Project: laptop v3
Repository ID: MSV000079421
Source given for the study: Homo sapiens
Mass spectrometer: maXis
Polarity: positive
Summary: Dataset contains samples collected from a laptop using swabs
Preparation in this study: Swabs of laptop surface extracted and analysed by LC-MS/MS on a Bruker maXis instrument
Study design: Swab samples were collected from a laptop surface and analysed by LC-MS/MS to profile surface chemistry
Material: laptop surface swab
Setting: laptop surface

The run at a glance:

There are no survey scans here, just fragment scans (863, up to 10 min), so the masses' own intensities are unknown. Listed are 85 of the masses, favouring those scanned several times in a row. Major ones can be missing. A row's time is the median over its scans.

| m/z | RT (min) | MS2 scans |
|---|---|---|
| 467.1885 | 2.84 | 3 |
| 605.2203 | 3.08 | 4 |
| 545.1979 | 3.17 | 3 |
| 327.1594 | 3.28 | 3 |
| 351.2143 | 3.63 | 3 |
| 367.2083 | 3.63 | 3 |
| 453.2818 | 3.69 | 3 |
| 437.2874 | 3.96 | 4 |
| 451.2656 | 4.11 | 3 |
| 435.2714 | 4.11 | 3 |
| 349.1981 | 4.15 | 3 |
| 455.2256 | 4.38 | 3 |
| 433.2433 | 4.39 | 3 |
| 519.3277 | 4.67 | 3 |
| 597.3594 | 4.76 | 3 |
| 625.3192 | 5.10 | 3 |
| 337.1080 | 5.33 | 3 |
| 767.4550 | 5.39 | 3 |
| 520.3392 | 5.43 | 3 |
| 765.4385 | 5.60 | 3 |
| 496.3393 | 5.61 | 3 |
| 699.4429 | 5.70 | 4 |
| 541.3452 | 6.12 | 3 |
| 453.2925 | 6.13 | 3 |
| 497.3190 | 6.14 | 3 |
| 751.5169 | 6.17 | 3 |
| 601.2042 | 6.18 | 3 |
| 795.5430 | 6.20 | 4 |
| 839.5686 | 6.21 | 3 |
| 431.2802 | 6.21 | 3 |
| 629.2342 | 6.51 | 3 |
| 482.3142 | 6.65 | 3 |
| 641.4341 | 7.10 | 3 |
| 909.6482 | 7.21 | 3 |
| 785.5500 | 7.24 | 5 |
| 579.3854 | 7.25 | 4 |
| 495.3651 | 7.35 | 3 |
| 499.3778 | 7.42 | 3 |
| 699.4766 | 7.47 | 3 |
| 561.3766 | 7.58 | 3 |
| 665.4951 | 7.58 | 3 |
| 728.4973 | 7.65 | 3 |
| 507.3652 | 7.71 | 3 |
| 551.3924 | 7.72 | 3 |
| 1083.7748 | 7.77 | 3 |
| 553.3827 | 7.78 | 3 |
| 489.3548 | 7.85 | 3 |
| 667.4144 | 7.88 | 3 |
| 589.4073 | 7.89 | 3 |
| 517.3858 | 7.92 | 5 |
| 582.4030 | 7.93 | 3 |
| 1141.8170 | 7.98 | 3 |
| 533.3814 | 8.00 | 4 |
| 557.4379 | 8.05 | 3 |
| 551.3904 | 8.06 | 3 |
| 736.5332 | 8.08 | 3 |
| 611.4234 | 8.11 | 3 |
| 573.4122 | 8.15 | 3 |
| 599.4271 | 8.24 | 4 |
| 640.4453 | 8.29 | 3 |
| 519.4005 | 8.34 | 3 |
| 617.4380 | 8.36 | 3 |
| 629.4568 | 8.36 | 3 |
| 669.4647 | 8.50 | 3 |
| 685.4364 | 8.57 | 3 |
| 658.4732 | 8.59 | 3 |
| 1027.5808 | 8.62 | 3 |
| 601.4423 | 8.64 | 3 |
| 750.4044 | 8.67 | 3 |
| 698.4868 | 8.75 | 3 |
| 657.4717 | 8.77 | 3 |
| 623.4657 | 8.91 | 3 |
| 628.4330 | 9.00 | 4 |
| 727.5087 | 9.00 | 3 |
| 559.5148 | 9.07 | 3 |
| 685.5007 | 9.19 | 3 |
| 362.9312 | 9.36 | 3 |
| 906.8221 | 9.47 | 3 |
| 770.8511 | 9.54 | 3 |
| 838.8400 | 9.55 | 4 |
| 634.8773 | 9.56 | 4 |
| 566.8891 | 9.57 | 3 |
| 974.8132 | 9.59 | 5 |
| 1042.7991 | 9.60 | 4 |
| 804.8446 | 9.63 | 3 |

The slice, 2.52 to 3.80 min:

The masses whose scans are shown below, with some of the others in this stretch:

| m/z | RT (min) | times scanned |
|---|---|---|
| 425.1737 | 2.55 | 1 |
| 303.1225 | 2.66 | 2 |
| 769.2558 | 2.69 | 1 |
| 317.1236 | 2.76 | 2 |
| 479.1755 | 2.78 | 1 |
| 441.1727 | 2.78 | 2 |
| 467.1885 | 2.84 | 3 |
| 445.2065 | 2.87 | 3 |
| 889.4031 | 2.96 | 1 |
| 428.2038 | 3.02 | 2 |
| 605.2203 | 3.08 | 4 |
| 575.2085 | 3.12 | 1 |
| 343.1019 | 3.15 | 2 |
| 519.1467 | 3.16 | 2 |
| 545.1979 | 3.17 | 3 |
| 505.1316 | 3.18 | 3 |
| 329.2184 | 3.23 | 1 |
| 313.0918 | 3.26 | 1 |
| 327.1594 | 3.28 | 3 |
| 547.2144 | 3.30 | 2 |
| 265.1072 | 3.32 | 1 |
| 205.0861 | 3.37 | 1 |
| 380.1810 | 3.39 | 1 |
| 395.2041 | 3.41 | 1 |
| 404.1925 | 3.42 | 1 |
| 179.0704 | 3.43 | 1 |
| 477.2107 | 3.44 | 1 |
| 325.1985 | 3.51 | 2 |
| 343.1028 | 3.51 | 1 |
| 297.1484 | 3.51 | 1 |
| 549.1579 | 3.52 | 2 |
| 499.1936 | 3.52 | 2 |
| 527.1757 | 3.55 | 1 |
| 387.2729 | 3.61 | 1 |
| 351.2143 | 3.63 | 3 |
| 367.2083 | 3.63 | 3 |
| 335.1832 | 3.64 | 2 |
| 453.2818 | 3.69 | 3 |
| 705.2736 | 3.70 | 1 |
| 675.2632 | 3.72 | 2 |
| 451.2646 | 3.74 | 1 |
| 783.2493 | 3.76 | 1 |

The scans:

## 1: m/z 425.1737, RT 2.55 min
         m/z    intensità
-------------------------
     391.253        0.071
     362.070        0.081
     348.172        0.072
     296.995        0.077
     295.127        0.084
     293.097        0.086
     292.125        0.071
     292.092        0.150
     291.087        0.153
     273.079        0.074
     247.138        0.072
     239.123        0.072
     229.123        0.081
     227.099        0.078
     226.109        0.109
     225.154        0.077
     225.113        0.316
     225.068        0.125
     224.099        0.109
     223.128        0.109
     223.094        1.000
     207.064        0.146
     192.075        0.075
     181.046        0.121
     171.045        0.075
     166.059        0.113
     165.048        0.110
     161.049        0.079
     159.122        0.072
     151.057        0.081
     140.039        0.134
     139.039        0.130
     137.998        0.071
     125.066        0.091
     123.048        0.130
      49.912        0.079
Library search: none. No formula scored well.

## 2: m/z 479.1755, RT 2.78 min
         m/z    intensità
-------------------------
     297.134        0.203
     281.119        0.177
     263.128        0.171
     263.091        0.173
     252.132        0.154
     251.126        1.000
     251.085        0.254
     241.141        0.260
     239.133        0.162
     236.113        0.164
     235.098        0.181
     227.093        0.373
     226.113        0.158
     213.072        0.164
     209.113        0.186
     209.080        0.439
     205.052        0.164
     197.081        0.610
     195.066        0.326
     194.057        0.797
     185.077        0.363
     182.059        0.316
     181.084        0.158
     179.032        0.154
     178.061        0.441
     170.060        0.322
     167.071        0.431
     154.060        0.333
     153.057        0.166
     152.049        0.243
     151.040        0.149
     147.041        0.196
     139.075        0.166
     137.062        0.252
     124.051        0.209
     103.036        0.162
The ion is C20H31O13+.

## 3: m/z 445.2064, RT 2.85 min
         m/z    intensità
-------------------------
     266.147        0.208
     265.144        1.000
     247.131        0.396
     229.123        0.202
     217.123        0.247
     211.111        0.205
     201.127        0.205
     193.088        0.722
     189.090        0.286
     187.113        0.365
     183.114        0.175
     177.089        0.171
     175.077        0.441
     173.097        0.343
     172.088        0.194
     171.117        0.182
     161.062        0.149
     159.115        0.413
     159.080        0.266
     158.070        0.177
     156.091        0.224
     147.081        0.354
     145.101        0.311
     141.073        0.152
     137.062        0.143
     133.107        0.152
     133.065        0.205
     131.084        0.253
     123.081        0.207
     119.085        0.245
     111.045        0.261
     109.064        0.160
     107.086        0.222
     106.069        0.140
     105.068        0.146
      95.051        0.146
[M+H]+ of C21H32O10; a weak lead is dihydrophaseic acid 4-O-glucoside, CC(C=CC1(O)C2(C)COC1(C)CC(OC1OC(CO)C(O)C(O)C1O)C2)=CC(=O)O or something close to it. (p = 0.67). Class: Prenol lipids.
Fragment ions:
  107.086 = C8H11+
  111.045 = C6H7O2+
  119.085 = C9H11+
  123.081 = C8H11O+
  133.065 = C9H9O+
  145.101 = C11H13+
  147.081 = C10H11O+
  159.080 = C11H11O+
  171.117 = C13H15+
  172.088 = C12H12O+•
  173.097 = C12H13O+
  187.113 = C13H15O+
  189.090 = C12H13O2+
  201.127 = C14H17O+
  211.111 = C15H15O+
  217.123 = C14H17O2+
  229.123 = C15H17O2+
  265.144 = C15H21O4+ (C6H12O6 lost)

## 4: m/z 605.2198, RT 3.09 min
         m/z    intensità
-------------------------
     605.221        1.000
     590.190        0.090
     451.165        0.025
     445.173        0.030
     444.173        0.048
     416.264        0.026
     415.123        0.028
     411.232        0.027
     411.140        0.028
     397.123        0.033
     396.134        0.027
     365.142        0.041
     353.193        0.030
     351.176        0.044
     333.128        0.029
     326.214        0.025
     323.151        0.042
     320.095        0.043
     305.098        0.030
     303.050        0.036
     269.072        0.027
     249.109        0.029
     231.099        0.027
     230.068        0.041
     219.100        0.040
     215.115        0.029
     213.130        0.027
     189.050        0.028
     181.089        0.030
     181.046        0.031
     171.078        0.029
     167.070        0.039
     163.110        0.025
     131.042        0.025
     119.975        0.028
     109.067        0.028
Best ion formula, uncertain: C28H38NaO13+.

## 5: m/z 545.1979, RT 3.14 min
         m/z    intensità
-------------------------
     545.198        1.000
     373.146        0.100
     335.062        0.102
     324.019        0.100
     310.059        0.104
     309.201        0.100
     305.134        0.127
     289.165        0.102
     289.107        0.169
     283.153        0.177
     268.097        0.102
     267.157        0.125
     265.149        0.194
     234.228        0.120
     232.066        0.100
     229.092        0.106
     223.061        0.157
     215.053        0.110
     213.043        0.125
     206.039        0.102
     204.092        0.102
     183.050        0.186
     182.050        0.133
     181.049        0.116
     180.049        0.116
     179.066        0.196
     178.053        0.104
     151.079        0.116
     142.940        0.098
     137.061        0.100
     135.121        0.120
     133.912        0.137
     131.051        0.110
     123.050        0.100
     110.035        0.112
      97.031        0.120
Best ion formula, uncertain: C26H34NaO11+. This scan alone may not settle the call.

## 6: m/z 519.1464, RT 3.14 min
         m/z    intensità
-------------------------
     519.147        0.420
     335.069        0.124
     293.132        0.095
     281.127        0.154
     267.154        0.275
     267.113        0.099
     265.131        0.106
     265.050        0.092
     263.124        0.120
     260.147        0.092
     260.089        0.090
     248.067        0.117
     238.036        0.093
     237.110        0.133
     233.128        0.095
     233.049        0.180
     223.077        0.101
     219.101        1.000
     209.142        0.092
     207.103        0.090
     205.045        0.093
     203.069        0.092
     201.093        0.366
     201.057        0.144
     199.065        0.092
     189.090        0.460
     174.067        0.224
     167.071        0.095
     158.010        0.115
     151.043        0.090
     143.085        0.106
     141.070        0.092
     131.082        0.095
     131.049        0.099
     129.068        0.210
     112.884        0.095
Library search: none. No formula scored well. Small ions: 167.071 C9H11O3+, 143.085 C11H11+, 141.070 C11H9+.

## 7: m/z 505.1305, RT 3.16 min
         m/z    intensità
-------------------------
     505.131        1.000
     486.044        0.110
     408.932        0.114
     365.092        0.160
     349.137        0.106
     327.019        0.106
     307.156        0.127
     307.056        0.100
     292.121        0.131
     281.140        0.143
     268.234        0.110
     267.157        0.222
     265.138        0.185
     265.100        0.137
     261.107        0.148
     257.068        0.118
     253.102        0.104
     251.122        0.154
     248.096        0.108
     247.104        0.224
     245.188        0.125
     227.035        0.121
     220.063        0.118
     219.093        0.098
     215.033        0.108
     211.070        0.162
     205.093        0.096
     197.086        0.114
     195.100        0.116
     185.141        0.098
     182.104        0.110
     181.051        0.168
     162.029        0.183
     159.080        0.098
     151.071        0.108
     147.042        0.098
Best ion formula, uncertain: C22H26NaO12+. This scan alone may not settle the call.

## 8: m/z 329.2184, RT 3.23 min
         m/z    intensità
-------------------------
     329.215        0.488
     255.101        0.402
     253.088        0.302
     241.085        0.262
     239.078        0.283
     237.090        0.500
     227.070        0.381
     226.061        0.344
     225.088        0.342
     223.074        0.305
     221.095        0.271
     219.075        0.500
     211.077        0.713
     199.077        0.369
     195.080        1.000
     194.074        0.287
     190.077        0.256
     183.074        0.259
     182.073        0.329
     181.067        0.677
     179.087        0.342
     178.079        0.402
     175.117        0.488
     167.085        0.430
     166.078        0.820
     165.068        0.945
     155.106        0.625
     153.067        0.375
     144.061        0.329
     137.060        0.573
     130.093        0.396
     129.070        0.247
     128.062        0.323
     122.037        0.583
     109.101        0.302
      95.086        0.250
Best ion formula, uncertain: C15H29N4O4+. The call may need more than this one scan. Some main peaks are unassigned, so the spectrum may be mixed.

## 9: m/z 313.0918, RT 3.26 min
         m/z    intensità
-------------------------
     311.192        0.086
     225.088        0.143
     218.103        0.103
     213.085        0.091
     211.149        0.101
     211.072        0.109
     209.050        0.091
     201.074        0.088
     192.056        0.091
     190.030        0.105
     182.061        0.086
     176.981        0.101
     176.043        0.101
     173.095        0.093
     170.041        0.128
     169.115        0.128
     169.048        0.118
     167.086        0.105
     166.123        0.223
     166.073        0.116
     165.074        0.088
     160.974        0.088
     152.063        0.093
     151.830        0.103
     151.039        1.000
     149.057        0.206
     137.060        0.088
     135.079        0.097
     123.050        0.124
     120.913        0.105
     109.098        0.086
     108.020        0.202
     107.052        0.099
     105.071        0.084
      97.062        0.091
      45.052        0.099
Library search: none. No formula scored well. Losses from the precursor: C6H10O5 to 151.039.

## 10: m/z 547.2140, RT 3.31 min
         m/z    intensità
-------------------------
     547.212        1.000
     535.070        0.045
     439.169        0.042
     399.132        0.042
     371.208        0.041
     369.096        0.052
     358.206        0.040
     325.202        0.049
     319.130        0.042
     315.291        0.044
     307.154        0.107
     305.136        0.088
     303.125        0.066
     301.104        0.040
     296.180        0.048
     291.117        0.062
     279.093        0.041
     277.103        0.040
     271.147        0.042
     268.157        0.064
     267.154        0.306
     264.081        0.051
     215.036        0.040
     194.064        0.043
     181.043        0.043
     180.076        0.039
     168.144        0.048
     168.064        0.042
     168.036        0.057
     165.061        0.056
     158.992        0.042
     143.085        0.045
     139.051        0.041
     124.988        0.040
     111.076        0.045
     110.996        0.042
Best ion formula, uncertain: C26H36NaO11+. This ion alone may not settle the call.

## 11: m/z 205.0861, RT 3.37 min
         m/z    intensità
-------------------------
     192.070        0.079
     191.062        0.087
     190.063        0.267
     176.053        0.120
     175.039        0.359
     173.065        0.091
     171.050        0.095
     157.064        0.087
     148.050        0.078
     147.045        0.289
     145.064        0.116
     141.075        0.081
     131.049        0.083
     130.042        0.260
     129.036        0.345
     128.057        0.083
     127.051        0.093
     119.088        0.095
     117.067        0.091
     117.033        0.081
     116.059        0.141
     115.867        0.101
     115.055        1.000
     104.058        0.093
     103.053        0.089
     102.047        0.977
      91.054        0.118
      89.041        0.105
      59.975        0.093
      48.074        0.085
Likely formula C12H12O3 ([M+H]+, ion C12H13O3+). (p = 0.82).
Fragment ions:
  91.054 = C7H7+ (C5H6O3 lost)
  102.047 = C8H6+•
  103.053 = C8H7+ (C4H6O3 lost)
  115.055 = C9H7+ (C3H6O3 lost)
  117.033 = C8H5O+ (C4H8O2 lost)
  130.042 = C9H6O+•
  131.049 = C9H7O+ (C3H6O2 lost)
  145.064 = C10H9O+ (C2H4O2 lost)
  157.064 = C11H9O+ (CH4O2 lost)
  175.039 = C10H7O3+ (C2H6 lost)
  190.063 = C11H10O3+•

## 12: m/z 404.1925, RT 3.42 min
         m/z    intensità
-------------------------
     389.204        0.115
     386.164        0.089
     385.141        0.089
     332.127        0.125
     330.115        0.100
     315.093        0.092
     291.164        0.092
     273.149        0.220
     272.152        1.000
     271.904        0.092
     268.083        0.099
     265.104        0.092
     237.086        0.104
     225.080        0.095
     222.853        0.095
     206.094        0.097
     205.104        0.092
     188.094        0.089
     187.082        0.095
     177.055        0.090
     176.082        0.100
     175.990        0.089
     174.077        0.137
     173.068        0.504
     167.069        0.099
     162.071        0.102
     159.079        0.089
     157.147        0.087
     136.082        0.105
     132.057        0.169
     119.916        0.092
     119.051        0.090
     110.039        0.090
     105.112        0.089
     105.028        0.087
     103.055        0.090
Likely formula C19H25N5O5 ([M+H]+, ion C19H26N5O5+). This scan alone may not settle the call. (p = 0.85).
Fragment ions:
  103.055 = C8H7+
  105.028 = C2H5N2O3+
  132.057 = C9H8O+•
  167.069 = C9H11O3+
  173.068 = C5H9N4O3+
  176.082 = C9H10N3O+
  177.055 = C10H9O3+
  187.082 = C6H11N4O3+
  332.127 = C19H16N4O2+•
Candidates for C19H25N5O5 [M+H]+, with the chance of each:
  CCCCCC(=O)Cc1cnc2c3ncn(C4OC(CO)C(O)C4O)c3ncn12 (in silico) (0.19)
  other (0.81)

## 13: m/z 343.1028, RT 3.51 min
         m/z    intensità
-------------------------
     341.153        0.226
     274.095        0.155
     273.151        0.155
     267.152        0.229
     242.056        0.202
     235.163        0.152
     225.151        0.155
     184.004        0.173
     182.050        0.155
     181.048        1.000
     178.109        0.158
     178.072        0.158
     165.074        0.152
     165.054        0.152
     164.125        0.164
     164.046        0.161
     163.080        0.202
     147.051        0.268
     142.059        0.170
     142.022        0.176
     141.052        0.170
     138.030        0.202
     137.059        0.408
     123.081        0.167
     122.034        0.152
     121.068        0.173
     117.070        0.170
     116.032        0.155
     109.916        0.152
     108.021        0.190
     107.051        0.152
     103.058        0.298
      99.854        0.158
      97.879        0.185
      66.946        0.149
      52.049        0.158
Best ion formula, uncertain: C15H19O9+. This scan alone may not settle the call. Some main peaks are unassigned, so the spectrum may be mixed.

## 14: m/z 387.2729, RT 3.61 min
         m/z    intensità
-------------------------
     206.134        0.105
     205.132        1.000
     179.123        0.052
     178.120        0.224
The ion is C20H36N4NaO2+. (p = 0.98).
Fragment ions:
  178.120 = C9H17NNaO+
  205.132 = C10H18N2NaO+ (C10H18N2O lost)

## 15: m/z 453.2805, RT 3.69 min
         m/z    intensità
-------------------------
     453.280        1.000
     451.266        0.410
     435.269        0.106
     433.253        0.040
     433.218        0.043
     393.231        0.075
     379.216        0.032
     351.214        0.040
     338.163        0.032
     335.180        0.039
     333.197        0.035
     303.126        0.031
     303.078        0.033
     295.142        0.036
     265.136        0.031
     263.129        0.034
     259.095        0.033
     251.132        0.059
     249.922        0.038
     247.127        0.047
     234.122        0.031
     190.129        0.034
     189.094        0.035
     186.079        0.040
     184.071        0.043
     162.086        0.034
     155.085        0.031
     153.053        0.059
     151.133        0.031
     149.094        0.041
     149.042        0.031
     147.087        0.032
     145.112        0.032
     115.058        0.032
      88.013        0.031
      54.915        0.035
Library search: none. No formula scored well. Losses from the precursor: H2O to 435.269. Small ions: 155.085 C12H11+.

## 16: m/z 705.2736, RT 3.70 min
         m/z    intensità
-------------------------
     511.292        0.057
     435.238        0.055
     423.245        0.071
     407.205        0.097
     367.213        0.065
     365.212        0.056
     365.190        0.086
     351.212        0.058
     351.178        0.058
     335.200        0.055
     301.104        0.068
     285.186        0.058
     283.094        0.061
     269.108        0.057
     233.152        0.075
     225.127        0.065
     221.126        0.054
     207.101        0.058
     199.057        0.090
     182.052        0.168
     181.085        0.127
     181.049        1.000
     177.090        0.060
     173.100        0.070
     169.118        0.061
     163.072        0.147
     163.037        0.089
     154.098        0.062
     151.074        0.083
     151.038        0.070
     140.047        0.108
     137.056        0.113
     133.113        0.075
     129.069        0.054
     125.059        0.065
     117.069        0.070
Likely formula C35H44O15 ([M+H]+, ion C35H45O15+). (p = 0.86). Class: Lignan glycosides. This scan alone may not settle the call.
Fragment ions:
  117.069 = C9H9+
  125.059 = C7H9O2+
  129.069 = C10H9+
  140.047 = C7H8O3+•
  181.049 = C9H9O4+
  181.085 = C10H13O3+
  207.101 = C12H15O3+
  225.127 = C16H17O+
  233.152 = C15H21O2+
  285.186 = C19H25O2+
  335.200 = C23H27O2+
  351.178 = C19H27O6+
  351.212 = C27H27+
  365.190 = C27H25O+
  365.212 = C24H29O3+
  367.213 = C20H31O6+
  407.205 = C22H31O7+
  435.238 = C24H35O7+
Candidates for C35H44O15 [M+H]+, with the chance of each:
  COc1cc(CC(CO)C(CO)Cc2ccc(OC3OC(COC(=O)c4cc(OC)c(O)c(OC)c4)C(O)C(O)C3O)c(OC)c2)ccc1O (in silico) (0.15)
  other (0.85)

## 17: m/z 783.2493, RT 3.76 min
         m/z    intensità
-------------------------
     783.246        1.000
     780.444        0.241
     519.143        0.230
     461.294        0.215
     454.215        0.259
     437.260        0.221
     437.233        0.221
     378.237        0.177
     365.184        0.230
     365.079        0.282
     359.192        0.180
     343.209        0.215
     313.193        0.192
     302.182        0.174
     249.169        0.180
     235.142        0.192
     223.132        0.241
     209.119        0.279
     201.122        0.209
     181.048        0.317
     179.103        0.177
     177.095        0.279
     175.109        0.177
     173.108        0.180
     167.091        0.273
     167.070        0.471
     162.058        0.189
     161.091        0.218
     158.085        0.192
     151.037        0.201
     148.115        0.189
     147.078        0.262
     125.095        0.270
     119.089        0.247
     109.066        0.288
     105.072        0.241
Best ion formula, uncertain: C37H44NaO17+. This ion alone may not settle the call.

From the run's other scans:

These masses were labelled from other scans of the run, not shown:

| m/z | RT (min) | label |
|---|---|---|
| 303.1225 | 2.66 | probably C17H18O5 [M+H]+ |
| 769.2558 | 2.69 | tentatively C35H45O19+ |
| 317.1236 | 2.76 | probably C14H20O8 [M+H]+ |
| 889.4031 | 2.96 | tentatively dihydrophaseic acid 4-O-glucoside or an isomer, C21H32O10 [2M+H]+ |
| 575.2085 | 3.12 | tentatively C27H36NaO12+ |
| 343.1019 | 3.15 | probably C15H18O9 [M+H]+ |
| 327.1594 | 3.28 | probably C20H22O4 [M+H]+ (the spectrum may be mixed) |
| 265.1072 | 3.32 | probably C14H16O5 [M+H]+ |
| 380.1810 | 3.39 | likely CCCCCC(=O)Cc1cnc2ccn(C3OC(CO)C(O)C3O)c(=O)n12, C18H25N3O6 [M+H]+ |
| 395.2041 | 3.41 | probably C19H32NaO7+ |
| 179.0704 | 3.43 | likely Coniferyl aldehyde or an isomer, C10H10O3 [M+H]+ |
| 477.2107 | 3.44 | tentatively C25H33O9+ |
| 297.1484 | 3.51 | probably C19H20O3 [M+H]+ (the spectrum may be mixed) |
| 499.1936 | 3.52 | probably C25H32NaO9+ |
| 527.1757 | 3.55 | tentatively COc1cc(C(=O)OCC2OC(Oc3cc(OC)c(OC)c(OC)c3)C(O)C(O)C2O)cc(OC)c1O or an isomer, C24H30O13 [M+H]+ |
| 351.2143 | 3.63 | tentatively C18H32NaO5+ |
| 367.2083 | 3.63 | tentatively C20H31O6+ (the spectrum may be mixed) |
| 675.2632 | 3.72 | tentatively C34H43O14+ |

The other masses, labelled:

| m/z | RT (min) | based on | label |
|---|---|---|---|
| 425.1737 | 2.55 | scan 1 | not assigned |
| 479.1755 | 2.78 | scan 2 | probably C20H31O13+ |
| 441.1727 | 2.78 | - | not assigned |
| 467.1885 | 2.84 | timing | probably [M+Na]+ of the molecule that gives 445.2065 (tentatively dihydrophaseic acid 4-O-glucoside or an isomer) |
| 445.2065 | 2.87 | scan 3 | tentatively dihydrophaseic acid 4-O-glucoside or an isomer, C21H32O10 [M+H]+ |
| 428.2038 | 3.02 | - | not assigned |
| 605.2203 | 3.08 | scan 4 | tentatively C28H38NaO13+ |
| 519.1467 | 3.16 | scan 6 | not assigned |
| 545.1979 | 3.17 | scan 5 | tentatively C26H34NaO11+ |
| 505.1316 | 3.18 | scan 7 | tentatively C22H26NaO12+ |
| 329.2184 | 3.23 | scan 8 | tentatively C15H29N4O4+ (the spectrum may be mixed) |
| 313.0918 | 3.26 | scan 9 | not assigned |
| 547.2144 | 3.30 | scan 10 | tentatively C26H36NaO11+ |
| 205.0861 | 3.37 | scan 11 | probably C12H12O3 [M+H]+ |
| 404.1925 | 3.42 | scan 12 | probably C19H25N5O5 [M+H]+ |
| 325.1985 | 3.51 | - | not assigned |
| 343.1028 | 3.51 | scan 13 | tentatively C15H19O9+ (the spectrum may be mixed) |
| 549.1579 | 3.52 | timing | probably [M+Na]+ of the molecule that gives 527.1757 (C24H30O13) |
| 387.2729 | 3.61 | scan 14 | C20H36N4NaO2+ |
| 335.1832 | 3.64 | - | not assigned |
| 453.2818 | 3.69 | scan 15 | not assigned |
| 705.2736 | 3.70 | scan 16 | probably C35H44O15 [M+H]+ |
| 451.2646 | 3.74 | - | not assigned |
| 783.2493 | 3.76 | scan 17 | tentatively C37H44NaO17+ |

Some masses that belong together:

- At 2.87 min, 2 masses probably come from one molecule, tentatively dihydrophaseic acid 4-O-glucoside or an isomer (C21H32O10): 445.2065 [M+H]+ and 467.1885 [M+Na]+.
- At 3.55 min, 2 masses probably come from one molecule, tentatively COc1cc(C(=O)OCC2OC(Oc3cc(OC)c(OC)c(OC)c3)C(O)C(O)C2O)cc(OC)c1O or an isomer (C24H30O13): 527.1757 [M+H]+ and 549.1579 [M+Na]+.